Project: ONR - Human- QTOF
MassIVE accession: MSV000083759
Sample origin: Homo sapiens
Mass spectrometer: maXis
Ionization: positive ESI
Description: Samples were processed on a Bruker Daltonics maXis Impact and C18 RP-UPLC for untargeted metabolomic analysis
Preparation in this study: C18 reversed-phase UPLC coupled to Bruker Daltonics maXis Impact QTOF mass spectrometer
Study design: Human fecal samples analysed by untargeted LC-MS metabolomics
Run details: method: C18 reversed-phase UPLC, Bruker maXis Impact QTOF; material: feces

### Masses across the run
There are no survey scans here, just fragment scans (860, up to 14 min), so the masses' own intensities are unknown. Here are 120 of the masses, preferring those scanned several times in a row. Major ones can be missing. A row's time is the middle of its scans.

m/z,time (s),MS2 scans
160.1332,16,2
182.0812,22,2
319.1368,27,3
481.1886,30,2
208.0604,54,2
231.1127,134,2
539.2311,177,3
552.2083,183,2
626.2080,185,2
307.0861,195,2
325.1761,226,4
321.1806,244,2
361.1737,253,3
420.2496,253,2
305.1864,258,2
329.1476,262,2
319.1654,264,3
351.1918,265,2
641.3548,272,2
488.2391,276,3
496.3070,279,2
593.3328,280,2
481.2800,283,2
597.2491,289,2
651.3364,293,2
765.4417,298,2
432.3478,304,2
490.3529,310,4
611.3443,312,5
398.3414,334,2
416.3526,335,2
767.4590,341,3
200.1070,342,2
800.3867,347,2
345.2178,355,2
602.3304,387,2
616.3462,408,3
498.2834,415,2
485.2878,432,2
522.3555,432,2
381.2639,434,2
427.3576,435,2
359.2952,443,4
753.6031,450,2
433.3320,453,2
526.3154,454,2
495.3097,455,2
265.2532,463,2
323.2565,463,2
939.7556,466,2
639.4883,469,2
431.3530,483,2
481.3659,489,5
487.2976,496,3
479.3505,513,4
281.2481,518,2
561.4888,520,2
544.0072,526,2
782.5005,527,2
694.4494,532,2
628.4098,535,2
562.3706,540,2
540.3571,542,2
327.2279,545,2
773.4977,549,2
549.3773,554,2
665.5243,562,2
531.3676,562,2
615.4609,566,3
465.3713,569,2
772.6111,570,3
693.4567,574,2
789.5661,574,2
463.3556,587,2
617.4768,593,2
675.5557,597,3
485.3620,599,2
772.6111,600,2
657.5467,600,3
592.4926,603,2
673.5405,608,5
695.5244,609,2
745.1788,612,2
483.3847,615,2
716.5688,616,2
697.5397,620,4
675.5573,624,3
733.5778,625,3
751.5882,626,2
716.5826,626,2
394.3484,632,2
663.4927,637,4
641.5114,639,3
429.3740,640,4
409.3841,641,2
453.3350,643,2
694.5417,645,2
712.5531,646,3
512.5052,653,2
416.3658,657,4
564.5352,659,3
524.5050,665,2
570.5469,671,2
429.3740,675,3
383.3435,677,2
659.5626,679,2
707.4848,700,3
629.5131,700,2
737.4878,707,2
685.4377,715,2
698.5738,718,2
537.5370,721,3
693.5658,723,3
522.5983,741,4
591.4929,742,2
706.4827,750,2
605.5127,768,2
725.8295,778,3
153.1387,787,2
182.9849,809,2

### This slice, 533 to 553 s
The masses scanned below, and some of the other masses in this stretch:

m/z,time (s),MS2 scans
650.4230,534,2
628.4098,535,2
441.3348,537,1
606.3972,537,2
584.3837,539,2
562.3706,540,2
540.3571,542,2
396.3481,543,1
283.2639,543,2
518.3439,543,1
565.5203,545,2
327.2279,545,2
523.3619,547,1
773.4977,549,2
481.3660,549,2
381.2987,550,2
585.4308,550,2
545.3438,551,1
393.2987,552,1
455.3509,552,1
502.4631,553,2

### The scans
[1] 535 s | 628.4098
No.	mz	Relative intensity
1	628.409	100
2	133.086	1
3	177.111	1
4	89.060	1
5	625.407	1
Tentatively CCCCCCCCC=CCCCCCCCCOCCOCCOCCOCCOCCOC(=O)CS(=O)(=O)O or a related isomer (C30H58O10S, [M+NH4]+). This scan alone may not settle the call.
Peak assignments: 89.060 C4H9O2+ | 133.086 C6H13O3+ | 628.409 precursor

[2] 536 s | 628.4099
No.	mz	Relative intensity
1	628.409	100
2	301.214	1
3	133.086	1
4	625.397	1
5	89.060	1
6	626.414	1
Ion formula probably C30H62NO10S+. This scan alone may not settle the call.

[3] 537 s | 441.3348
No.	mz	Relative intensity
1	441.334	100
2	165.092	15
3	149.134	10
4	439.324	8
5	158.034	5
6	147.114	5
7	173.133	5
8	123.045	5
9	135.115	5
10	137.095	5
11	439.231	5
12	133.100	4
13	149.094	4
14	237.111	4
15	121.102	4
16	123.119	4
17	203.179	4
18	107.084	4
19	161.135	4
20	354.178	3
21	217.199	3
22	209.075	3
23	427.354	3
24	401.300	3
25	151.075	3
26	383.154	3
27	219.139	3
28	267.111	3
Ion formula probably C27H46NaO3+.
Possible structures for C27H46O3 [M+Na]+ (probability): 7alpha,25-dihydroxycholesterol, CC(CCCC(C)(C)O)C1CCC2C3C(O)C=C4CC(O)CCC4(C)C3CCC12C, p=13% | cholestan-6-oxo-3,5-diol (LMST01010126), CC(C)CCCC(C)C1CCC2C3CC(=O)C4(O)CC(O)CCC4(C)C3CCC12C, p=4% | CC(C)CCCC(C)C1CCC2C3C(C)CC(=O)C(C)(CCC(=O)O)C3CCC12C, p=4% | something else, p=79%
Peak assignments: 121.102 C9H13+ | 123.045 C7H7O2+ | 133.100 C10H13+ | 149.094 C8H14NaO+ | 149.134 C11H17+ | 158.034 C8H7NaO2+• | 165.092 C10H13O2+ | 173.133 C13H17+ | 203.179 C15H23+ | 219.139 C14H19O2+ | 441.334 precursor

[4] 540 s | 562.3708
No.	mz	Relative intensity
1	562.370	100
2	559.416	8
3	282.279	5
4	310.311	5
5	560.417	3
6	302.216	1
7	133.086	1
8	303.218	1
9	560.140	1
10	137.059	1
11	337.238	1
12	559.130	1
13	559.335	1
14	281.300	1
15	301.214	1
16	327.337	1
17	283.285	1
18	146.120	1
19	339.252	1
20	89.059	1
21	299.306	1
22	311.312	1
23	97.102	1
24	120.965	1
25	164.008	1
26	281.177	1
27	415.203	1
Fragments with one fitting formula: 97.102 C7H13+, 89.059 C4H9O2+. Formula: undetermined. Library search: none.

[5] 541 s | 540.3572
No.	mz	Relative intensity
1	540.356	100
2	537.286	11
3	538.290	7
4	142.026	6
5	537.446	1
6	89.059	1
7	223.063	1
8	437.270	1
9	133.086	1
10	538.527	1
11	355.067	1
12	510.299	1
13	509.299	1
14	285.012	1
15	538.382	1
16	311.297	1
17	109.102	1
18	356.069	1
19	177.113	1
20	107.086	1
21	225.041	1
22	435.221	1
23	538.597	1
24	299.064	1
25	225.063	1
Fragments with one fitting formula: 107.086 C8H11+, 89.059 C4H9O2+. Formula: undetermined. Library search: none.

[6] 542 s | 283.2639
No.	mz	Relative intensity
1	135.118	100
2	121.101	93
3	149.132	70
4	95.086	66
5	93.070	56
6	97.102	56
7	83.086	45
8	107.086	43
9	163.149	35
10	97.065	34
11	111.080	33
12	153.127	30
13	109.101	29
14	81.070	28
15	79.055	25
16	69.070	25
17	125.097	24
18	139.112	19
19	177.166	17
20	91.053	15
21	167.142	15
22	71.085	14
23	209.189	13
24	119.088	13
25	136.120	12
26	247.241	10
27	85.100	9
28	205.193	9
C18H35O2+; most likely C18H34O2 as [M+H]+. No structure assigned. Likely class: Fatty Acyls.
Peak assignments: 69.070 C5H9+ | 71.085 C5H11+ | 79.055 C6H7+ | 81.070 C6H9+ | 83.086 C6H11+ | 85.100 C6H13+ | 93.070 C7H9+ | 95.086 C7H11+ | 97.065 C6H9O+ | 97.102 C7H13+ | 107.086 C8H11+ | 109.101 C8H13+ | 111.080 C7H11O+ | 121.101 C9H13+ | 125.097 C8H13O+ | 135.118 C10H15+ | 139.112 C9H15O+ | 149.132 C11H17+ | 153.127 C10H17O+ | 167.142 C11H19O+ | 209.189 C14H25O+

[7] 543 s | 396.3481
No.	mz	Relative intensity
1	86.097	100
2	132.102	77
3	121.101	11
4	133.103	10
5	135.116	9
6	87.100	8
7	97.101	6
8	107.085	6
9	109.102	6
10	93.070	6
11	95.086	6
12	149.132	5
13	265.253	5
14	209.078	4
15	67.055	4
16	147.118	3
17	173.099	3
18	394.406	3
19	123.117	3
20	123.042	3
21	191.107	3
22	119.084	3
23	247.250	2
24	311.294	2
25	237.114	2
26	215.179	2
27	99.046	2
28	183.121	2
Lipid FA 18:1 amide of leucine (C24H45NO3, [M+H]+), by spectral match. The chain is known only by its carbons and double bonds.
Peak assignments: 86.097 C5H12N+ | 93.070 C7H9+ | 95.086 C7H11+ | 97.101 C7H13+ | 109.102 C8H13+ | 121.101 C9H13+ | 123.117 C9H15+ | 132.102 C6H14NO2+ | 149.132 C11H17+ | 265.253 C18H33O+

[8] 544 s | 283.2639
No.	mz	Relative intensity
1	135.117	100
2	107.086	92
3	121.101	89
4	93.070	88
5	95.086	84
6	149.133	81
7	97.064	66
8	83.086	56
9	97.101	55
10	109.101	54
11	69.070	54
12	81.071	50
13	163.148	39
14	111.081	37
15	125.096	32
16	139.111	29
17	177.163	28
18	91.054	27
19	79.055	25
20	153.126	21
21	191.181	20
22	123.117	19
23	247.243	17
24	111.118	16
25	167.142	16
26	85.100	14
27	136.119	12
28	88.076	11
C18H35O2+; most likely C18H34O2 as [M+H]+. No structure assigned. Likely class: Fatty Acyls.
Peak assignments: 69.070 C5H9+ | 79.055 C6H7+ | 81.071 C6H9+ | 83.086 C6H11+ | 91.054 C7H7+ | 93.070 C7H9+ | 95.086 C7H11+ | 97.064 C6H9O+ | 97.101 C7H13+ | 107.086 C8H11+ | 109.101 C8H13+ | 111.081 C7H11O+ | 111.118 C8H15+ | 121.101 C9H13+ | 123.117 C9H15+ | 125.096 C8H13O+ | 135.117 C10H15+ | 139.111 C9H15O+ | 149.133 C11H17+ | 247.243 C18H31+

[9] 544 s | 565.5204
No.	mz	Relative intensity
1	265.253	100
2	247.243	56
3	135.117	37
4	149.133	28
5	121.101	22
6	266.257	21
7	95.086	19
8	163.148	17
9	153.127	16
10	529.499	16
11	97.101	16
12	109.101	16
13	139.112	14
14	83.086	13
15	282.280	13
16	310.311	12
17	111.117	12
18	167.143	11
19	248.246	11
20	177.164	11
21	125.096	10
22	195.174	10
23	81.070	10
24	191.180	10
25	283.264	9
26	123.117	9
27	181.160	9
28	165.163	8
Elutes with scan 6, and the two masses fit one molecule, C18H34O2, as [M+H]+ there and [2M+H]+ here. The ion is then C36H69O4+.
Peak assignments: 81.070 C6H9+ | 83.086 C6H11+ | 95.086 C7H11+ | 97.101 C7H13+ | 109.101 C8H13+ | 111.117 C8H15+ | 121.101 C9H13+ | 123.117 C9H15+ | 125.096 C8H13O+ | 135.117 C10H15+ | 139.112 C9H15O+ | 149.133 C11H17+ | 153.127 C10H17O+ | 163.148 C12H19+ | 167.143 C11H19O+ | 177.164 C13H21+ | 181.160 C12H21O+ | 191.180 C14H23+ | 195.174 C13H23O+ | 247.243 C18H31+ | 265.253 C18H33O+ | 283.264 C18H35O2+ | 529.499 C36H65O2+

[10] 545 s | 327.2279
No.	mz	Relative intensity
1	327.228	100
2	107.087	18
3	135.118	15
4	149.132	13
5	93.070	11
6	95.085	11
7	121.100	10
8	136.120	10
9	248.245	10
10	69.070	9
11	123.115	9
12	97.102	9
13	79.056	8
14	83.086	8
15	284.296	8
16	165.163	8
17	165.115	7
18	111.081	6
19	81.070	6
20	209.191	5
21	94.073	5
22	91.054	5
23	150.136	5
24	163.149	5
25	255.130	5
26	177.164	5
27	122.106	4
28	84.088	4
Comes out with scan 6, and the two masses fit one molecule, C18H34O2, as [M+H]+ there and [M+2Na-H]+ here. Going by this scan only: Fragments with one fitting formula: 165.163 C12H21+, 163.149 C12H19+, 149.132 C11H17+, 111.081 C7H11O+, 97.102 C7H13+, 95.085 C7H11+, 93.070 C7H9+, 91.054 C7H7+, 83.086 C6H11+, 81.070 C6H9+, 69.070 C5H9+. Often a marker: 91.054 (benzyl or tropylium); isomers are possible. Formula: undetermined. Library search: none.

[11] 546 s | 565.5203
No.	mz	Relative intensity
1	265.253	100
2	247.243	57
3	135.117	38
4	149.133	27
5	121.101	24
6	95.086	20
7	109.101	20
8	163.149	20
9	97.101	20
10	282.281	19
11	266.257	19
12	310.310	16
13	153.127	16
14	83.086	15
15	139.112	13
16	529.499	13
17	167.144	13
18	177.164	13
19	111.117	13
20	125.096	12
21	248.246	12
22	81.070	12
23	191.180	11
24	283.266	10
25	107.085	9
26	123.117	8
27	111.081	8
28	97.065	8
Elutes with scan 6, and the two masses fit one molecule, C18H34O2, as [M+H]+ there and [2M+H]+ here. That would make the ion C36H69O4+.
Peak assignments: 81.070 C6H9+ | 83.086 C6H11+ | 95.086 C7H11+ | 97.065 C6H9O+ | 97.101 C7H13+ | 107.085 C8H11+ | 109.101 C8H13+ | 111.081 C7H11O+ | 111.117 C8H15+ | 121.101 C9H13+ | 123.117 C9H15+ | 125.096 C8H13O+ | 135.117 C10H15+ | 139.112 C9H15O+ | 149.133 C11H17+ | 153.127 C10H17O+ | 163.149 C12H19+ | 167.144 C11H19O+ | 177.164 C13H21+ | 191.180 C14H23+ | 247.243 C18H31+ | 265.253 C18H33O+ | 529.499 C36H65O2+

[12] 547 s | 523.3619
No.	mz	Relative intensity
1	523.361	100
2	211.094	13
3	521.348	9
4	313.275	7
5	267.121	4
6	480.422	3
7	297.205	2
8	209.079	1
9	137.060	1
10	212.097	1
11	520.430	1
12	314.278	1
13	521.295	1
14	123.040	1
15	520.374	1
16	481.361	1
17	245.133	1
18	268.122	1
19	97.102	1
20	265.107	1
Ion formula probably C28H52NaO7+.
Peak assignments: 97.102 C7H13+ | 137.060 C8H9O2+ | 209.079 C9H14NaO4+ | 211.094 C9H16NaO4+ | 267.121 C12H20NaO5+ | 297.205 C15H30NaO4+ | 313.275 C19H37O3+ | 523.361 precursor

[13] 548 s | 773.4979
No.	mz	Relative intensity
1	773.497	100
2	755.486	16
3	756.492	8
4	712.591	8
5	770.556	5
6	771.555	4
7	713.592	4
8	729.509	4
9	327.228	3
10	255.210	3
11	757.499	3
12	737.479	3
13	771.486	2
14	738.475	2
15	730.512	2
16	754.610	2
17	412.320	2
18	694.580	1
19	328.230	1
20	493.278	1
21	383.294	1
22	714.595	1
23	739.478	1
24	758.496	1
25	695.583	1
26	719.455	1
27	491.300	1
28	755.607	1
Losses from the precursor: H2O to 755.486, 2 H2O to 737.479, CO2 to 729.509. Formula: undetermined. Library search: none.

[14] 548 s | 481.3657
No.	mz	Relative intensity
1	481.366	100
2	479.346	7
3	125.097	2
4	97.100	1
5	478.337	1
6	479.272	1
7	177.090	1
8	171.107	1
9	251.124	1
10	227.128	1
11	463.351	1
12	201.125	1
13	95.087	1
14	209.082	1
Fragments with one fitting formula: 125.097 C8H13O+. Tentative formulas, best first: C27H49N2O5+ 0.12. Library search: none.

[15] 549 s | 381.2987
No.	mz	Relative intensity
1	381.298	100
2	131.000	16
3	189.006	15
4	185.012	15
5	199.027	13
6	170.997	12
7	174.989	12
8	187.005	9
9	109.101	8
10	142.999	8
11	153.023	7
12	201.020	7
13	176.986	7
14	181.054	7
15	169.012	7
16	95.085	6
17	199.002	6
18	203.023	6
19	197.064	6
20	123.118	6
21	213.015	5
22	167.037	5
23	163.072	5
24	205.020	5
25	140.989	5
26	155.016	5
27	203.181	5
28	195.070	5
Fragments with one fitting formula: 109.101 C8H13+, 95.085 C7H11+. Formula: undetermined. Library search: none.

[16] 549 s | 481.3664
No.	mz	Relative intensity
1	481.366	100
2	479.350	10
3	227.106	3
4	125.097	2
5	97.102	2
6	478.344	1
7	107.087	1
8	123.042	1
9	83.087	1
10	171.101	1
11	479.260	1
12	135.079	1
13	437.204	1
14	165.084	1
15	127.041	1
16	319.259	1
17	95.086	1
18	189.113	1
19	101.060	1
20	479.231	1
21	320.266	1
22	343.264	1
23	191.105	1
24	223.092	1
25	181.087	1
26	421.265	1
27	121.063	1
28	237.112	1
Ion formula probably C30H50NaO3+. Another ion of the same compound would help confirm this.

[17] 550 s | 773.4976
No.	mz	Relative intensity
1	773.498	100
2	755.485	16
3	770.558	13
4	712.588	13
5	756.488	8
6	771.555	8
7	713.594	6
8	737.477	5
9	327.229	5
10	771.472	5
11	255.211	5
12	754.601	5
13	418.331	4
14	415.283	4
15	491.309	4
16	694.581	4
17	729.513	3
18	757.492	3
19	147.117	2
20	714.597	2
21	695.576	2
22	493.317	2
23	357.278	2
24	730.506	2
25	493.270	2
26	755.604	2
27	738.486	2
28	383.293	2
Losses from the precursor: H2O to 755.485, 2 H2O to 737.477. Fragments with one fitting formula: 147.117 C11H15+. Formula: undetermined. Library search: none.

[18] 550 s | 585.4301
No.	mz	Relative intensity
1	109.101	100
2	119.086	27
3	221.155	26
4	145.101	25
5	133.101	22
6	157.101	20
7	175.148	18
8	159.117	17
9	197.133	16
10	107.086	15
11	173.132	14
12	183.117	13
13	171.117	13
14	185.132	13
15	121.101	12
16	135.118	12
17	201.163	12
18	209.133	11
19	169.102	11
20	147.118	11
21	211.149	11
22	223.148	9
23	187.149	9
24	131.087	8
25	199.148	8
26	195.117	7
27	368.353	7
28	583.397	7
C40H57O3+; most likely C40H56O3 as [M+H]+. No structure assigned. Likely class: Prenol lipids.
Possible structures for C40H56O3 [M+H]+ (probability): Antheraxanthin, CC(C=CC=C(C)C=CC1=C(C)CC(O)CC1(C)C)=CC=CC=C(C)C=CC=C(C)C=CC12OC1(C)CC(O)CC2(C)C, p=24% | capsanthin, CC(C=CC=C(C)C=CC(=O)C1(C)CC(O)CC1(C)C)=CC=CC=C(C)C=CC=C(C)C=CC1=C(C)CC(O)CC1(C)C, p=21% | CC(=O)CCCC(C)(C)C(=O)C=CC(C)=CC=CC(C)=CC=CC=C(C)C=CC=C(C)C=CC12OC1(C)CCCC2(C)C, p=4% | something else, p=51%
Peak assignments: 107.086 C8H11+ | 109.101 C8H13+ | 119.086 C9H11+ | 121.101 C9H13+ | 133.101 C10H13+ | 145.101 C11H13+ | 147.118 C11H15+ | 157.101 C12H13+ | 159.117 C12H15+ | 169.102 C13H13+ | 171.117 C13H15+ | 173.132 C13H17+ | 175.148 C13H19+ | 183.117 C14H15+ | 187.149 C14H19+ | 195.117 C15H15+ | 197.133 C15H17+ | 199.148 C15H19+ | 201.163 C15H21+ | 209.133 C16H17+ | 211.149 C16H19+ | 221.155 C14H21O2+ | 223.148 C17H19+

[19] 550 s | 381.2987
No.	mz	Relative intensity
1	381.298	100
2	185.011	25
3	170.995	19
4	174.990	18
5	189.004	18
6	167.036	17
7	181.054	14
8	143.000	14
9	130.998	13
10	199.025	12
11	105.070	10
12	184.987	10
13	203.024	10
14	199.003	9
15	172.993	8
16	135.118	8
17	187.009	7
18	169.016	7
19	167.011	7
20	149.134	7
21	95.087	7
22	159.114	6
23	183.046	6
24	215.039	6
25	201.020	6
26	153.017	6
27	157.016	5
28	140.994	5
Fragments with one fitting formula: 135.118 C10H15+, 105.070 C8H9+. Formula: undetermined. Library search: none.

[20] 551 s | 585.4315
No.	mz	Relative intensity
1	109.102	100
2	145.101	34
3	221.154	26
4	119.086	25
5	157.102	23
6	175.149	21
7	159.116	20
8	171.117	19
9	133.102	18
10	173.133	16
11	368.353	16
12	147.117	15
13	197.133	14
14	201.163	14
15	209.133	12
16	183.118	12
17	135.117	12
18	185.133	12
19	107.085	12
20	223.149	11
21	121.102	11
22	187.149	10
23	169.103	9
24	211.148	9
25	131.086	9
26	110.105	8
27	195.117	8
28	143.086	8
C40H57O3+; most likely C40H56O3 as [M+H]+. No structure assigned. Likely class: Prenol lipids.
Possible structures for C40H56O3 [M+H]+ (probability): Antheraxanthin, CC(C=CC=C(C)C=CC1=C(C)CC(O)CC1(C)C)=CC=CC=C(C)C=CC=C(C)C=CC12OC1(C)CC(O)CC2(C)C, p=24% | capsanthin, CC(C=CC=C(C)C=CC(=O)C1(C)CC(O)CC1(C)C)=CC=CC=C(C)C=CC=C(C)C=CC1=C(C)CC(O)CC1(C)C, p=21% | CC(=O)CCCC(C)(C)C(=O)C=CC(C)=CC=CC(C)=CC=CC=C(C)C=CC=C(C)C=CC12OC1(C)CCCC2(C)C, p=4% | something else, p=51%
Peak assignments: 107.085 C8H11+ | 109.102 C8H13+ | 119.086 C9H11+ | 121.102 C9H13+ | 131.086 C10H11+ | 133.102 C10H13+ | 135.117 C10H15+ | 143.086 C11H11+ | 145.101 C11H13+ | 147.117 C11H15+ | 157.102 C12H13+ | 159.116 C12H15+ | 171.117 C13H15+ | 173.133 C13H17+ | 175.149 C13H19+ | 183.118 C14H15+ | 185.133 C14H17+ | 187.149 C14H19+ | 195.117 C15H15+ | 197.133 C15H17+ | 209.133 C16H17+ | 211.148 C16H19+ | 221.154 C14H21O2+ | 223.149 C17H19+

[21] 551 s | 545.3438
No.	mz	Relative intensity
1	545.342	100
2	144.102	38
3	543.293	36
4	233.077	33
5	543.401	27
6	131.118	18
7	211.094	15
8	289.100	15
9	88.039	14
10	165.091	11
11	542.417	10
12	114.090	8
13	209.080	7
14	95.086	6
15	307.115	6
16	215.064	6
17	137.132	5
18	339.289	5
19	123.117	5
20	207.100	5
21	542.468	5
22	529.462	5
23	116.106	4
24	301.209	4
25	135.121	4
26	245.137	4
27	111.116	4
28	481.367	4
Fragments with one fitting formula: 137.132 C10H17+, 123.117 C9H15+, 111.116 C8H15+, 95.086 C7H11+, 88.039 C3H6NO2+. Formula: undetermined. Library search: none.

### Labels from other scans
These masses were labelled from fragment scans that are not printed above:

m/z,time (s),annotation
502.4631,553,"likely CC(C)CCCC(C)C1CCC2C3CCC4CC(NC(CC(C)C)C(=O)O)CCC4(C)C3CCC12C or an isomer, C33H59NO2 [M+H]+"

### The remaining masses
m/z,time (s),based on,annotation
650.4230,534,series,"probably a PEG-type polymer or detergent, in a series with steps of C2H4O"
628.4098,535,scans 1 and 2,"tentatively CCCCCCCCC=CCCCCCCCCOCCOCCOCCOCCOCCOC(=O)CS(=O)(=O)O or an isomer, C30H58O10S [M+NH4]+, usually a lab contaminant"
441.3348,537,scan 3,tentatively C27H46NaO3+
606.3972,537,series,"probably a PEG-type polymer or detergent, in a series with steps of C2H4O"
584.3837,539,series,"probably a PEG-type polymer or detergent, in a series with steps of C2H4O"
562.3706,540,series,"probably a PEG-type polymer or detergent, in a series with steps of C2H4O"
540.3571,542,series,"probably a PEG-type polymer or detergent, in a series with steps of C2H4O"
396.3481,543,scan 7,"putatively FA 18:1 amide of leucine, C24H45NO3 [M+H]+"
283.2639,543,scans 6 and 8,probably C18H34O2 [M+H]+
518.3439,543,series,"probably a PEG-type polymer or detergent, in a series with steps of C2H4O"
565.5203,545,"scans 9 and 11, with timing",probably [2M+H]+ of the molecule that gives 283.2639 (C18H34O2)
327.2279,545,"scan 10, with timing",probably [M+2Na-H]+ of the molecule that gives 283.2639 (C18H34O2)
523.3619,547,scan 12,tentatively C28H52NaO7+
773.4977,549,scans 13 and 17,unknown
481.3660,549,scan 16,tentatively C30H50NaO3+
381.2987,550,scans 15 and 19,unknown
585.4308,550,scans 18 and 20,probably C40H56O3 [M+H]+
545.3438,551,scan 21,unknown
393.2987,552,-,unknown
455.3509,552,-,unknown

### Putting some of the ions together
- At 543 s, 3 masses probably come from one molecule, C18H34O2: 283.2639 [M+H]+, 327.2279 [M+2Na-H]+ and 565.5203 [2M+H]+.